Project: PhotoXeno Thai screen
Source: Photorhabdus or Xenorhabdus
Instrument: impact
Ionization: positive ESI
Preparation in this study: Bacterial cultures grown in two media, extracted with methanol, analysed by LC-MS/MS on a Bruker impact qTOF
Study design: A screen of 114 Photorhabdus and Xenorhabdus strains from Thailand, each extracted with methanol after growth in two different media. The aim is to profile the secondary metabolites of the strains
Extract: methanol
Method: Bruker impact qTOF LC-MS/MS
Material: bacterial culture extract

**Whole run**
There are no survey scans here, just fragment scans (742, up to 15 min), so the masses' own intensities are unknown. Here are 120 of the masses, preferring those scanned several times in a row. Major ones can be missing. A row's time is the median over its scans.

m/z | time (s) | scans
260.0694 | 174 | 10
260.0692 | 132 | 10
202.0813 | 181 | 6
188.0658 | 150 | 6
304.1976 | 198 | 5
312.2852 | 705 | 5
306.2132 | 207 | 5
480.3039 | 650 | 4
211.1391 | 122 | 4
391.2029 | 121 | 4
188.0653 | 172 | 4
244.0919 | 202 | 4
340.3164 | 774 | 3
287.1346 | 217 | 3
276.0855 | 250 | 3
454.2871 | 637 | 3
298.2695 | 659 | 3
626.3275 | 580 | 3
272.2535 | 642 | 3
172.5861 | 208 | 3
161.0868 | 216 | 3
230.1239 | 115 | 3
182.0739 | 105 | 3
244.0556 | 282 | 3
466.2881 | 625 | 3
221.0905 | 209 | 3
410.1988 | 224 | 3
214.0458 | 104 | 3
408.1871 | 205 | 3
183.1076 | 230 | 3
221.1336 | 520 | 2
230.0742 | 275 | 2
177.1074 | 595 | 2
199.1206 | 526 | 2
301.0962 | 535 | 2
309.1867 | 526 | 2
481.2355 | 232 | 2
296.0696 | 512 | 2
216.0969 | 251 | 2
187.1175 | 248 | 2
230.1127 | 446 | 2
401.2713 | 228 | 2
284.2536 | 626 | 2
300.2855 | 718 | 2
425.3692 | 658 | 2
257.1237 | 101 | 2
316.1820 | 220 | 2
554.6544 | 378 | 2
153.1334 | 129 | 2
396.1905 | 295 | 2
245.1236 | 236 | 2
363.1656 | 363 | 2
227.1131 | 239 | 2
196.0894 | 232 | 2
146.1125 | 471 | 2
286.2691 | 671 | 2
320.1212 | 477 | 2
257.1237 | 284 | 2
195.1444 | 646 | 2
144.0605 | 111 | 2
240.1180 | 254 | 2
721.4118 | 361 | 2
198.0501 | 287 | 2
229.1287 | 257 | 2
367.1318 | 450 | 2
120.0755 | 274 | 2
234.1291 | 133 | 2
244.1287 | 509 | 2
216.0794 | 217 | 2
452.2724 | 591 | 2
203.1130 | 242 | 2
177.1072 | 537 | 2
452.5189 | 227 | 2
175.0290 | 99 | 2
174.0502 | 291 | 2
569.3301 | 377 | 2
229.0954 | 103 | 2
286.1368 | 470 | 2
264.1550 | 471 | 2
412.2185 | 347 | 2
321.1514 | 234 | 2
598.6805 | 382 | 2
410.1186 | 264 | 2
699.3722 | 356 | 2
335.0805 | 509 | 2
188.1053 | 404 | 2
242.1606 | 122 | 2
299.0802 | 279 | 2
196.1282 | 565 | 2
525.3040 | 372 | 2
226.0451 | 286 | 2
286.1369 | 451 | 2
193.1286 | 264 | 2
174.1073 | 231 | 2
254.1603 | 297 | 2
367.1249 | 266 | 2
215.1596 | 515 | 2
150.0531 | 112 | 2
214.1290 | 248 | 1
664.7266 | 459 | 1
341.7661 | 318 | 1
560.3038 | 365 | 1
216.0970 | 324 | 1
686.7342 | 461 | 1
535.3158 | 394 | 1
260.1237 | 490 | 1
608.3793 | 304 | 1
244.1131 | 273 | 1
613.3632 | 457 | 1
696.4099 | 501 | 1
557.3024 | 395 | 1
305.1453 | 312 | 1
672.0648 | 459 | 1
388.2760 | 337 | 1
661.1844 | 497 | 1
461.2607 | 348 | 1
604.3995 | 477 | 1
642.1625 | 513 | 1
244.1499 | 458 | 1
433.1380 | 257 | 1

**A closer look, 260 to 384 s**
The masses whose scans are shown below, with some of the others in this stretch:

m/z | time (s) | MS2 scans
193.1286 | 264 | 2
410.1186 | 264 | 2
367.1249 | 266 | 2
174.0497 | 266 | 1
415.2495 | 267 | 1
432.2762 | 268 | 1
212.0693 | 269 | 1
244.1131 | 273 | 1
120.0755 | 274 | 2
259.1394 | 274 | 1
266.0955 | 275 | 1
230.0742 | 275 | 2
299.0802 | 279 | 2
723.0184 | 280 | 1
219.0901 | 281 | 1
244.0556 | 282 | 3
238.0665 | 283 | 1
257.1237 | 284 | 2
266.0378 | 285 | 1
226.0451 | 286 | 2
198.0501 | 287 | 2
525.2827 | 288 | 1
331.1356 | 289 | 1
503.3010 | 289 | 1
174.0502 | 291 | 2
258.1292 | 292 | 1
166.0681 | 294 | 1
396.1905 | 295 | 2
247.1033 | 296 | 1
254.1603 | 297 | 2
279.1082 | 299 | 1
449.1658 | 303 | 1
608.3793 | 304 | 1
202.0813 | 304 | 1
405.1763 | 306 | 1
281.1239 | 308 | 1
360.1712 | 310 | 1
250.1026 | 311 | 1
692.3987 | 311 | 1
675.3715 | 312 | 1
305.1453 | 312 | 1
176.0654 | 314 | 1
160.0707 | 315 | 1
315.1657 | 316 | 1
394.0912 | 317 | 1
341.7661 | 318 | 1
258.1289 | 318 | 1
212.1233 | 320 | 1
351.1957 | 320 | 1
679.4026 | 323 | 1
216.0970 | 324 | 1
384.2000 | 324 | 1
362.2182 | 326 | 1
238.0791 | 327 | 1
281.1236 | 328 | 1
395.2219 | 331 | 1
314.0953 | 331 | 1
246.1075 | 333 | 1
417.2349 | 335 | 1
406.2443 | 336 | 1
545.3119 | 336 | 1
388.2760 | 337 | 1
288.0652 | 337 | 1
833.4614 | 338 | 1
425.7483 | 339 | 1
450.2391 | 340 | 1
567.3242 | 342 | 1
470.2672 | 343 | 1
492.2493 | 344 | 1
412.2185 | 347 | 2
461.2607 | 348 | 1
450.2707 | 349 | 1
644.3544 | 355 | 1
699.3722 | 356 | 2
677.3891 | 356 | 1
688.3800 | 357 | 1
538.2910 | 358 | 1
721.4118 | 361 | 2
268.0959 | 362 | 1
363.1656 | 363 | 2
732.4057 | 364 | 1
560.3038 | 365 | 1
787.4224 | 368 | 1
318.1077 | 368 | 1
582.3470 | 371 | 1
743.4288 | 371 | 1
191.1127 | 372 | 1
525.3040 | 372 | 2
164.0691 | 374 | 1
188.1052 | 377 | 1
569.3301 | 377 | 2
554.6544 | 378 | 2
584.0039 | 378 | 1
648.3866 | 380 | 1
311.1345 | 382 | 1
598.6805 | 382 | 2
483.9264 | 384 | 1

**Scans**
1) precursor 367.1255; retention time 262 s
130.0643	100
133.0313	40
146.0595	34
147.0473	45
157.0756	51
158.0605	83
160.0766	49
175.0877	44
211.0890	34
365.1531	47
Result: Candidate ion formulas, none certain: C18H18F3N2O3+ 0.14; C12H23N4O7S+ 0.11. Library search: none.

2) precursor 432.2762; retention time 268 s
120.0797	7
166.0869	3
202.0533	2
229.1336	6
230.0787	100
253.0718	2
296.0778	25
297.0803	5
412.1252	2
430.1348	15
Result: Tentative composition C18H42NO10+. This scan alone may not settle the call.

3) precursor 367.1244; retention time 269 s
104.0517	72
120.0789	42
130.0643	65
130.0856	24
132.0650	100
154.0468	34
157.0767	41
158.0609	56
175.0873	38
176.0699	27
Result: Candidate ion formulas, none certain: C18H18F3N2O3+ 0.19. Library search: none.

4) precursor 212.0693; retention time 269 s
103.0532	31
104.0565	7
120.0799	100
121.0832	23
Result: Candidate ion formulas, none certain: C13H10NO2+ 0.77. Top candidate: [M+H]+ of C13H9NO2. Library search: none.

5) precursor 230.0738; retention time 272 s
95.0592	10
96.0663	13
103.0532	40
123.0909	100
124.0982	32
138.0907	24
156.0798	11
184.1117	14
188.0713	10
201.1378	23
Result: Candidate ion formulas, none certain: C12H12N3S+ 0.50. Top candidate: [M+H]+ of C12H11N3S. Under C12H12N3S+: fragments: 156.0798 C11H10N+, 103.0532 C8H7+, 95.0592 C5H7N2+. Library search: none.

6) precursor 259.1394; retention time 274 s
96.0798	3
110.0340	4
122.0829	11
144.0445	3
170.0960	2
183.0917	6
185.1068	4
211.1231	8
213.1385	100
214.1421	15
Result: Candidate ion formulas, none certain: C15H19N2O2+ 0.16. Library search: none.

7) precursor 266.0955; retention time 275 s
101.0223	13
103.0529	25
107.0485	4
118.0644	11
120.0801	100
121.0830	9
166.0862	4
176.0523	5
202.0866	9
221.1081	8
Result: Candidate ion formulas, none certain: C12H16N3O2S+ 0.14. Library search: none.

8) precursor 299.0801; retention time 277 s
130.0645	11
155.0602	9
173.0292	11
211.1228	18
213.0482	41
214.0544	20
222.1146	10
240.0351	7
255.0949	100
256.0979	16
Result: Tentative composition C16H15N2O2S+. Confidence 0.72.
Annotated peaks: 255.0949 = C15H15N2S+ (loss of CO2); 213.0482 = C12H9N2S+ (loss of C4H6O2); 211.1228 = C14H15N2+ (loss of C2O2S); 155.0602 = C10H7N2+ (loss of C6H8O2S); 130.0645 = C9H8N+ (loss of C7H7NO2S)

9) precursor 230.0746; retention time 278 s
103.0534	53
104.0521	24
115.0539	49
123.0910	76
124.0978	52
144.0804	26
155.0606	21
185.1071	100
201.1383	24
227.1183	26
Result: Formula: undetermined. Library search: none.

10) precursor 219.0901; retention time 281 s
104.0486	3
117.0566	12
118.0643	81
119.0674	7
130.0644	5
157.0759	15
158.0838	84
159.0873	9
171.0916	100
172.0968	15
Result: Tentative composition C15H11N2+.

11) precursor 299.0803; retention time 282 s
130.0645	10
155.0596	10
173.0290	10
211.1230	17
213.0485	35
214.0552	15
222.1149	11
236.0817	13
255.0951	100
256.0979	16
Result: Tentative composition C16H15N2O2S+. Confidence 0.72.
Annotated peaks: 255.0951 = C15H15N2S+ (loss of CO2); 213.0485 = C12H9N2S+ (loss of C4H6O2); 211.1230 = C14H15N2+ (loss of C2O2S); 155.0596 = C10H7N2+ (loss of C6H8O2S); 130.0645 = C9H8N+ (loss of C7H7NO2S)

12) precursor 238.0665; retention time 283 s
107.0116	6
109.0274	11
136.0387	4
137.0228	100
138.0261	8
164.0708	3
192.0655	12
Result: C11H12NO5+; most likely C11H11NO5 as [M+H]+. No structure assigned. Confidence 0.98. Class: Carboxylic acids and derivatives.
Annotated peaks: 192.0655 = C10H10NO3+ (loss of CH2O2); 137.0228 = C7H5O3+ (loss of C4H7NO2); 109.0274 = C6H5O2+ (loss of C5H7NO3)
Candidates for C11H11NO5 [M+H]+, with the chance of each: CC1OC(c2cccc(O)c2O)=NC1C(=O)O: 0.19; something else: 0.81

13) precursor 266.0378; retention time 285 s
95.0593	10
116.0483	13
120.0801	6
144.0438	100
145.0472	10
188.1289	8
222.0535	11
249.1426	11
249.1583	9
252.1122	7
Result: Candidate ion formulas, none certain: C10H8N3O6+ 0.11. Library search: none.

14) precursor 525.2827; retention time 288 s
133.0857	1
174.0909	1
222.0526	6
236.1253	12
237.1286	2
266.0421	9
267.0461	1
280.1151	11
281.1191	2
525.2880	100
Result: Likely undecaethylene glycol, OCCOCCOCCOCCOCCOCCOCCOCCOCCOCCOCCO (C22H46O12, [M+Na]+). This ion alone may not settle the call. Confidence 0.74.
Annotated peaks: 525.2880 = C22H46NaO12+ (precursor); 133.0857 = C6H13O3+ (*CCOCCOCCO)

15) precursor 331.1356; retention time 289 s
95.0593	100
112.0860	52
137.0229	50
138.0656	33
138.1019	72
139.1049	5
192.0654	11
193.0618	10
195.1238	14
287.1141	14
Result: C16H19N4O4+; most likely C16H18N4O4 as [M+H]+. No structure assigned. Confidence 0.92. Class: Carboxylic acids and derivatives.
Annotated peaks: 287.1141 = C14H15N4O3+ (loss of C2H4O); 195.1238 = C9H15N4O+ (loss of C7H4O3); 192.0654 = C10H10NO3+ (loss of C6H9N3O); 138.1019 = C7H12N3+ (loss of C9H7NO4); 138.0656 = C6H8N3O+ (loss of C10H11NO3); 137.0229 = C7H5O3+ (loss of C9H14N4O); 112.0860 = C5H10N3+; 95.0593 = C5H7N2+
Candidates for C16H18N4O4 [M+H]+, with the chance of each: CC1OC(c2cccc(O)c2O)=NC1C(=O)NCCc1cnc[nH]1: 0.15; something else: 0.85

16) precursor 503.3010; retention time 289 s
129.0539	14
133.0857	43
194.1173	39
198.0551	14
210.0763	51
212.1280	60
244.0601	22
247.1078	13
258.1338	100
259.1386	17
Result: Appears at about the same time as scan 14, and the two masses fit one molecule, C22H46O12, as [M+Na]+ there and [M+H]+ here. That would make the ion C22H47O12+.

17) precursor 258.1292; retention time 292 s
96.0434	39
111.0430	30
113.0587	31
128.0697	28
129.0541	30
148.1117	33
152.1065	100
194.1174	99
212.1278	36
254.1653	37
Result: C12H20NO5+; most likely C12H19NO5 as [M+H]+. No structure assigned. Confidence 0.72.
Annotated peaks: 212.1278 = C11H18NO3+ (loss of CH2O2); 194.1174 = C11H16NO2+ (loss of CH2O2 + H2O); 152.1065 = C9H14NO+ (loss of C3H6O4); 148.1117 = C10H14N+ (loss of C2H6O5); 129.0541 = C6H9O3+ (loss of C6H11NO2); 128.0697 = C6H10NO2+ (loss of C6H10O3); 113.0587 = C6H9O2+ (loss of C6H11NO3); 111.0430 = C6H7O2+ (loss of C6H13NO3); 96.0434 = C5H6NO+ (loss of C7H14O4)

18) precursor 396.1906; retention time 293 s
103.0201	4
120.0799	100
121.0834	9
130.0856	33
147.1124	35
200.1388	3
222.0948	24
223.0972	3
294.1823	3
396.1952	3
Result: C19H30N3O4S+; most likely C19H29N3O4S as [M+H]+. No structure assigned. Confidence 0.79.
Annotated peaks: 396.1952 = C19H30N3O4S+ (precursor); 222.0948 = C12H16NOS+ (loss of C7H14N2O3); 147.1124 = C6H15N2O2+; 130.0856 = C6H12NO2+; 103.0201 = C4H7OS+

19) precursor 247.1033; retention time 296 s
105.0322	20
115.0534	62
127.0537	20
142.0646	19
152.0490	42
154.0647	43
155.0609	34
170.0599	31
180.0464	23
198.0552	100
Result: Reads as calcium adduct ion (CaC10H23O2S+). Confidence 0.58.

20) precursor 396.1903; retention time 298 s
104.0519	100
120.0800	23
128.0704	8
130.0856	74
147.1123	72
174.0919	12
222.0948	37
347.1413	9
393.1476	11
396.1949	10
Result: C19H30N3O4S+; most likely C19H29N3O4S as [M+H]+. No structure assigned. Confidence 0.78.
Annotated peaks: 396.1949 = C19H30N3O4S+ (precursor); 347.1413 = C18H23N2O3S+; 222.0948 = C12H16NOS+ (loss of C7H14N2O3); 147.1123 = C6H15N2O2+; 130.0856 = C6H12NO2+; 128.0704 = C6H10NO2+; 104.0519 = C4H10NS+

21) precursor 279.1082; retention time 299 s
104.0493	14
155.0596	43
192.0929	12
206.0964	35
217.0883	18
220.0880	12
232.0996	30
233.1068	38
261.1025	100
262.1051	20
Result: Tentative composition C17H15N2O2+. This scan alone may not settle the call. Confidence 0.63.
Annotated peaks: 261.1025 = C17H13N2O+ (loss of H2O); 233.1068 = C16H13N2+ (loss of CH2O2); 206.0964 = C15H12N+ (loss of C2H3NO2); 155.0596 = C10H7N2+ (loss of C7H8O2); 104.0493 = C7H6N+ (loss of C10H9NO2)

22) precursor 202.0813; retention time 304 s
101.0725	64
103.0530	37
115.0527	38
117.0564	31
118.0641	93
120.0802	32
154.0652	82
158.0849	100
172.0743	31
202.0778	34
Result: Formula: undetermined. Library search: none.

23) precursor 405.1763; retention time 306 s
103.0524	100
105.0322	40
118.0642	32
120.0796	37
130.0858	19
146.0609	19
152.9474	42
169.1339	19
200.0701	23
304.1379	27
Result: Formula: undetermined. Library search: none.

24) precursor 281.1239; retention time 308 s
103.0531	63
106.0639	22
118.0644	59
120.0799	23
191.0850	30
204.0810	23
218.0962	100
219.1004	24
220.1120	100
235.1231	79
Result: Candidate ion formulas, none certain: C17H17N2O2+ 0.10. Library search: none.

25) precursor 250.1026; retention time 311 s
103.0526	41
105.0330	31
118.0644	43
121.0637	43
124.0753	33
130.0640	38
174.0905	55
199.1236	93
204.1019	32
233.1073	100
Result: Tentative composition C13H16NO4+. This scan alone may not settle the call. Confidence 0.56.
Annotated peaks: 204.1019 = C12H14NO2+ (loss of CH2O2); 174.0905 = C11H12NO+ (loss of C2H4O3); 130.0640 = C9H8N+ (loss of C4H8O4); 124.0753 = C7H10NO+ (loss of C6H6O3); 121.0637 = C8H9O+ (loss of C5H7NO3); 118.0644 = C8H8N+ (loss of C5H8O4); 105.0330 = C7H5O+ (loss of C6H11NO3); 103.0526 = C8H7+ (loss of C5H9NO4)

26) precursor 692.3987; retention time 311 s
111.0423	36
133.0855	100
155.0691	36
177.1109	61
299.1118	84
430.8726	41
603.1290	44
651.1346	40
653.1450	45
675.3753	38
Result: Tentative composition C30H62NO16+. This ion alone may not settle the call. Confidence 0.77.
Annotated peaks: 675.3753 = C30H59O16+ (loss of NH3); 299.1118 = C14H19O7+; 177.1109 = C8H17O4+; 155.0691 = C8H11O3+; 133.0855 = C6H13O3+; 111.0423 = C6H7O2+

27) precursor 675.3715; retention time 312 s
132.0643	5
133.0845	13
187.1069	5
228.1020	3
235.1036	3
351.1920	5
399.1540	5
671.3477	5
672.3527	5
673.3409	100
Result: Tentative composition C30H59O16+. This scan alone may not settle the call. Much of the strong signal is not assigned to this ion.

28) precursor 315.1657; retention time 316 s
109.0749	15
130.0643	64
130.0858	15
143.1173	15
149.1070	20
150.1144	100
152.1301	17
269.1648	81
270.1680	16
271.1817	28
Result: Candidate ion formulas, none certain: C18H23N2O3+ 0.10. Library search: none.

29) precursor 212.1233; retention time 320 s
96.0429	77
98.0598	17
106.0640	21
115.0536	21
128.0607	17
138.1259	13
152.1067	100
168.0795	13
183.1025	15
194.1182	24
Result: Formula: undetermined. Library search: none.

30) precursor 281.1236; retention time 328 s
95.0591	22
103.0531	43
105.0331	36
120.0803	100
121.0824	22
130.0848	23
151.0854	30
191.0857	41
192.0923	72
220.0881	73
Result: Candidate ion formulas, none certain: C17H17N2O2+ 0.27. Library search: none.

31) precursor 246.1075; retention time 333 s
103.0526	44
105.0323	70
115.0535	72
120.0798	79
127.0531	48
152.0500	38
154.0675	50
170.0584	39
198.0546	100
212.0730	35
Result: Tentative composition C12H17NNaO3+. This scan alone may not settle the call. Confidence 0.89.
Annotated peaks: 127.0531 = C10H7+; 115.0535 = C9H7+

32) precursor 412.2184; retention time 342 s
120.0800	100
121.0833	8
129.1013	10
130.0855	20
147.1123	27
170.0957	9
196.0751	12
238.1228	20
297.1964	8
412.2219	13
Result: C23H30N3O4+; most likely C23H29N3O4 as [M+H]+. No structure assigned. Confidence 0.95.
Annotated peaks: 412.2219 = C23H30N3O4+ (precursor); 297.1964 = C19H25N2O+ (loss of C4H5NO3); 238.1228 = C16H16NO+ (loss of C7H14N2O3); 196.0751 = C13H10NO+; 170.0957 = C12H12N+; 147.1123 = C6H15N2O2+; 130.0855 = C6H12NO2+; 129.1013 = C6H13N2O+

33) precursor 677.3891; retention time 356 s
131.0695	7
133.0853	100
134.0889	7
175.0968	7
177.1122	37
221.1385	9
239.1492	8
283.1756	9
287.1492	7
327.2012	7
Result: Candidate ion formulas, none certain: C37H57O11+ 0.14. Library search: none.

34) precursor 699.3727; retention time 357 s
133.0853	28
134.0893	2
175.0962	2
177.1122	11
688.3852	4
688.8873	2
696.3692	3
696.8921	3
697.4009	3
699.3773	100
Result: Candidate ion formulas, none certain: C32H59O16+ 0.13; C39H55O11+ 0.13. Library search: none.

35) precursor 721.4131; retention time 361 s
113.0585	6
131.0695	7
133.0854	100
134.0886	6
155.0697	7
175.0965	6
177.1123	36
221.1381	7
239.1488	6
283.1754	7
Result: Candidate ion formulas, none certain: C39H61O12+ 0.18. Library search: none.

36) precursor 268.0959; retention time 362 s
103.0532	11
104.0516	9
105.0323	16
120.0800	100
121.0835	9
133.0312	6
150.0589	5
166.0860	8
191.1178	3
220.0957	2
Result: C13H18NO3S+; most likely C13H17NO3S as [M+H]+. No structure assigned. Confidence 0.95.
Annotated peaks: 166.0860 = C9H12NO2+ (loss of C4H6OS); 150.0589 = C5H12NO2S+ (loss of C8H6O); 133.0312 = C5H9O2S+ (loss of C8H9NO); 105.0323 = C7H5O+ (loss of C6H13NO2S); 104.0516 = C4H10NS+ (loss of C9H8O3); 103.0532 = C8H7+ (loss of C5H11NO3S)
Candidates for C13H17NO3S [M+H]+, with the chance of each: CC(CS)C(=O)NC(Cc1ccccc1)C(=O)O: 0.21; something else: 0.79

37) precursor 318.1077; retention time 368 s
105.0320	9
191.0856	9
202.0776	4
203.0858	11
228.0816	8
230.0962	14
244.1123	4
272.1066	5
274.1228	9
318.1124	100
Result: Formula: undetermined. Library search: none.

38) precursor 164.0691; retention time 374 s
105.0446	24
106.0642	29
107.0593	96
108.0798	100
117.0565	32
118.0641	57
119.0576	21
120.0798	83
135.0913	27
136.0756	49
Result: C9H10NO2+; most likely C9H9NO2 as [M+H]+. No structure assigned. Confidence 0.88.
Annotated peaks: 136.0756 = C8H10NO+ (loss of CO); 118.0641 = C8H8N+ (loss of CH2O2); 108.0798 = C7H10N+ (loss of C2O2); 106.0642 = C7H8N+ (loss of C2H2O2)
Candidates for C9H9NO2 [M+H]+, with the chance of each: 4-phenyl-1,3-oxazolidin-2-one, O=C1NC(c2ccccc2)CO1: 0.25; something else: 0.75

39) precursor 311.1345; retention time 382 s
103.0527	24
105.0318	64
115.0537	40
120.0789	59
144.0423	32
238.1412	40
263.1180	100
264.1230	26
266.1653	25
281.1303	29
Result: Formula: undetermined. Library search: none.

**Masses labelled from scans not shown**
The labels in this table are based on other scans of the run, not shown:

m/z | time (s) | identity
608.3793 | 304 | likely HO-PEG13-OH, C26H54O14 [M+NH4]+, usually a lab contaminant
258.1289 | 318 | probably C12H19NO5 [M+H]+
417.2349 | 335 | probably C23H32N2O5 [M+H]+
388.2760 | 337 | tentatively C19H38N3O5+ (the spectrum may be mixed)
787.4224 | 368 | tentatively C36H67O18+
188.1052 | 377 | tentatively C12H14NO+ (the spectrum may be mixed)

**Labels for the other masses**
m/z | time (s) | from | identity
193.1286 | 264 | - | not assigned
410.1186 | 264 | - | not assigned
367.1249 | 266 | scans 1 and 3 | not assigned
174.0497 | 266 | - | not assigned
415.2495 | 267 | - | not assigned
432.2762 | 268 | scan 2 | tentatively C18H42NO10+
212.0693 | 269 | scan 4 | not assigned
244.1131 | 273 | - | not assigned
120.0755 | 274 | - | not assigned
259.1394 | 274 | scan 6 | not assigned
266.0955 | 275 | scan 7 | not assigned
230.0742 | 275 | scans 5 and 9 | not assigned
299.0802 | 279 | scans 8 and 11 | tentatively C16H15N2O2S+
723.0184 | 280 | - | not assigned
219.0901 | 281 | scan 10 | tentatively C15H11N2+
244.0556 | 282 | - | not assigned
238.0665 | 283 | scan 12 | probably C11H11NO5 [M+H]+
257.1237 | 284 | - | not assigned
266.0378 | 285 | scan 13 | not assigned
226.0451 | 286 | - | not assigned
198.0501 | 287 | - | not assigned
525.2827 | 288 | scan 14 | likely undecaethylene glycol, C22H46O12 [M+Na]+, usually a lab contaminant
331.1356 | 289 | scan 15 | probably C16H18N4O4 [M+H]+
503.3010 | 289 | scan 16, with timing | probably [M+H]+ of the molecule that gives 525.2827 (likely undecaethylene glycol), usually a lab contaminant
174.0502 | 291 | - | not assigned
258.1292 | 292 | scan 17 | probably C12H19NO5 [M+H]+
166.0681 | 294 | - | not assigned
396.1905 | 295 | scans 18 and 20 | probably C19H29N3O4S [M+H]+
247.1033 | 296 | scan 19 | probably a calcium adduct ion
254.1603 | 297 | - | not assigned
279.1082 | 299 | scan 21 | tentatively C17H15N2O2+
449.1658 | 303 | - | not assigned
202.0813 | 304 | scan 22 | not assigned
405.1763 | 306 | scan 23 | not assigned
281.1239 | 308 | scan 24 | not assigned
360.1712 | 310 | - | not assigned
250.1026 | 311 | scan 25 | tentatively C13H16NO4+
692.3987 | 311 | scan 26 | tentatively C30H62NO16+
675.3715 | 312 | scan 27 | tentatively C30H59O16+ (the spectrum may be mixed)
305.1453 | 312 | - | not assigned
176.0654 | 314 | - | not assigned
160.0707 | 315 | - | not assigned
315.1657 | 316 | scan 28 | not assigned
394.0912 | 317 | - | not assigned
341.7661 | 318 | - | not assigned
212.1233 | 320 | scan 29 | not assigned
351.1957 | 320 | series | probably an ethoxylated polymer, in a series with steps of C2H4O
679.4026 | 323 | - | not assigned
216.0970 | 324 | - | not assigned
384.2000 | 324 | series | probably an ethoxylated polymer, in a series with steps of C2H4O
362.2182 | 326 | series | probably an ethoxylated polymer, in a series with steps of C2H4O
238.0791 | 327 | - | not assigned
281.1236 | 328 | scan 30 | not assigned
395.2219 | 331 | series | probably an ethoxylated polymer, in a series with steps of C2H4O
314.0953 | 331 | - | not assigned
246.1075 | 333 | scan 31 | tentatively C12H17NNaO3+
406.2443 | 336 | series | probably an ethoxylated polymer, in a series with steps of C2H4O
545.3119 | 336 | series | probably an ethoxylated polymer, in a series with steps of C2H4O
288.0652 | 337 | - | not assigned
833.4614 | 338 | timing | probably [2M+H]+ of the molecule that gives 417.2349 (C23H32N2O5)
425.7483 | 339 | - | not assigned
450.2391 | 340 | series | probably an ethoxylated polymer, in a series with steps of C2H4O
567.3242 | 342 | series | probably an ethoxylated polymer, in a series with steps of C2H4O
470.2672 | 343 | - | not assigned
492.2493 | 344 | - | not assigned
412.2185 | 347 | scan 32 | probably C23H29N3O4 [M+H]+
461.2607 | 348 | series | probably an ethoxylated polymer, in a series with steps of C2H4O
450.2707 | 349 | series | probably an ethoxylated polymer, in a series with steps of C2H4O
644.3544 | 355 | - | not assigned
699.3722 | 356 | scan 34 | not assigned
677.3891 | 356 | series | probably an ethoxylated polymer, in a series with steps of C2H4O
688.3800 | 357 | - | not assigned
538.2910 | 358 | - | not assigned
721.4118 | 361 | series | probably an ethoxylated polymer, in a series with steps of C2H4O
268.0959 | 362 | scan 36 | probably C13H17NO3S [M+H]+
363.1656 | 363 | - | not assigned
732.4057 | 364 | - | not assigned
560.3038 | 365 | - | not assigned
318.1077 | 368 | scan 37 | not assigned
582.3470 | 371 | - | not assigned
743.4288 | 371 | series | probably an ethoxylated polymer, in a series with steps of C2H4O
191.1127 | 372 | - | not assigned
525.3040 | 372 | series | probably an ethoxylated polymer, in a series with steps of C2H4O
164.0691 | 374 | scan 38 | probably C9H9NO2 [M+H]+
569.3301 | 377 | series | probably an ethoxylated polymer, in a series with steps of C2H4O
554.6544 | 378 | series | probably an ethoxylated polymer, in a series with steps of C2H4O
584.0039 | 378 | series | probably an ethoxylated polymer, in a series with steps of C2H4O
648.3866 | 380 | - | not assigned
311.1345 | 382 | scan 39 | not assigned
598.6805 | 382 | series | probably an ethoxylated polymer, in a series with steps of C2H4O
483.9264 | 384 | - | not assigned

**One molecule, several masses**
- At 288 s, 2 masses probably come from one molecule, likely undecaethylene glycol (C22H46O12), usually a lab contaminant: 525.2827 [M+Na]+ and 503.3010 [M+H]+.
- At 335 s, 2 masses probably come from one molecule, C23H32N2O5: 417.2349 [M+H]+ and 833.4614 [2M+H]+.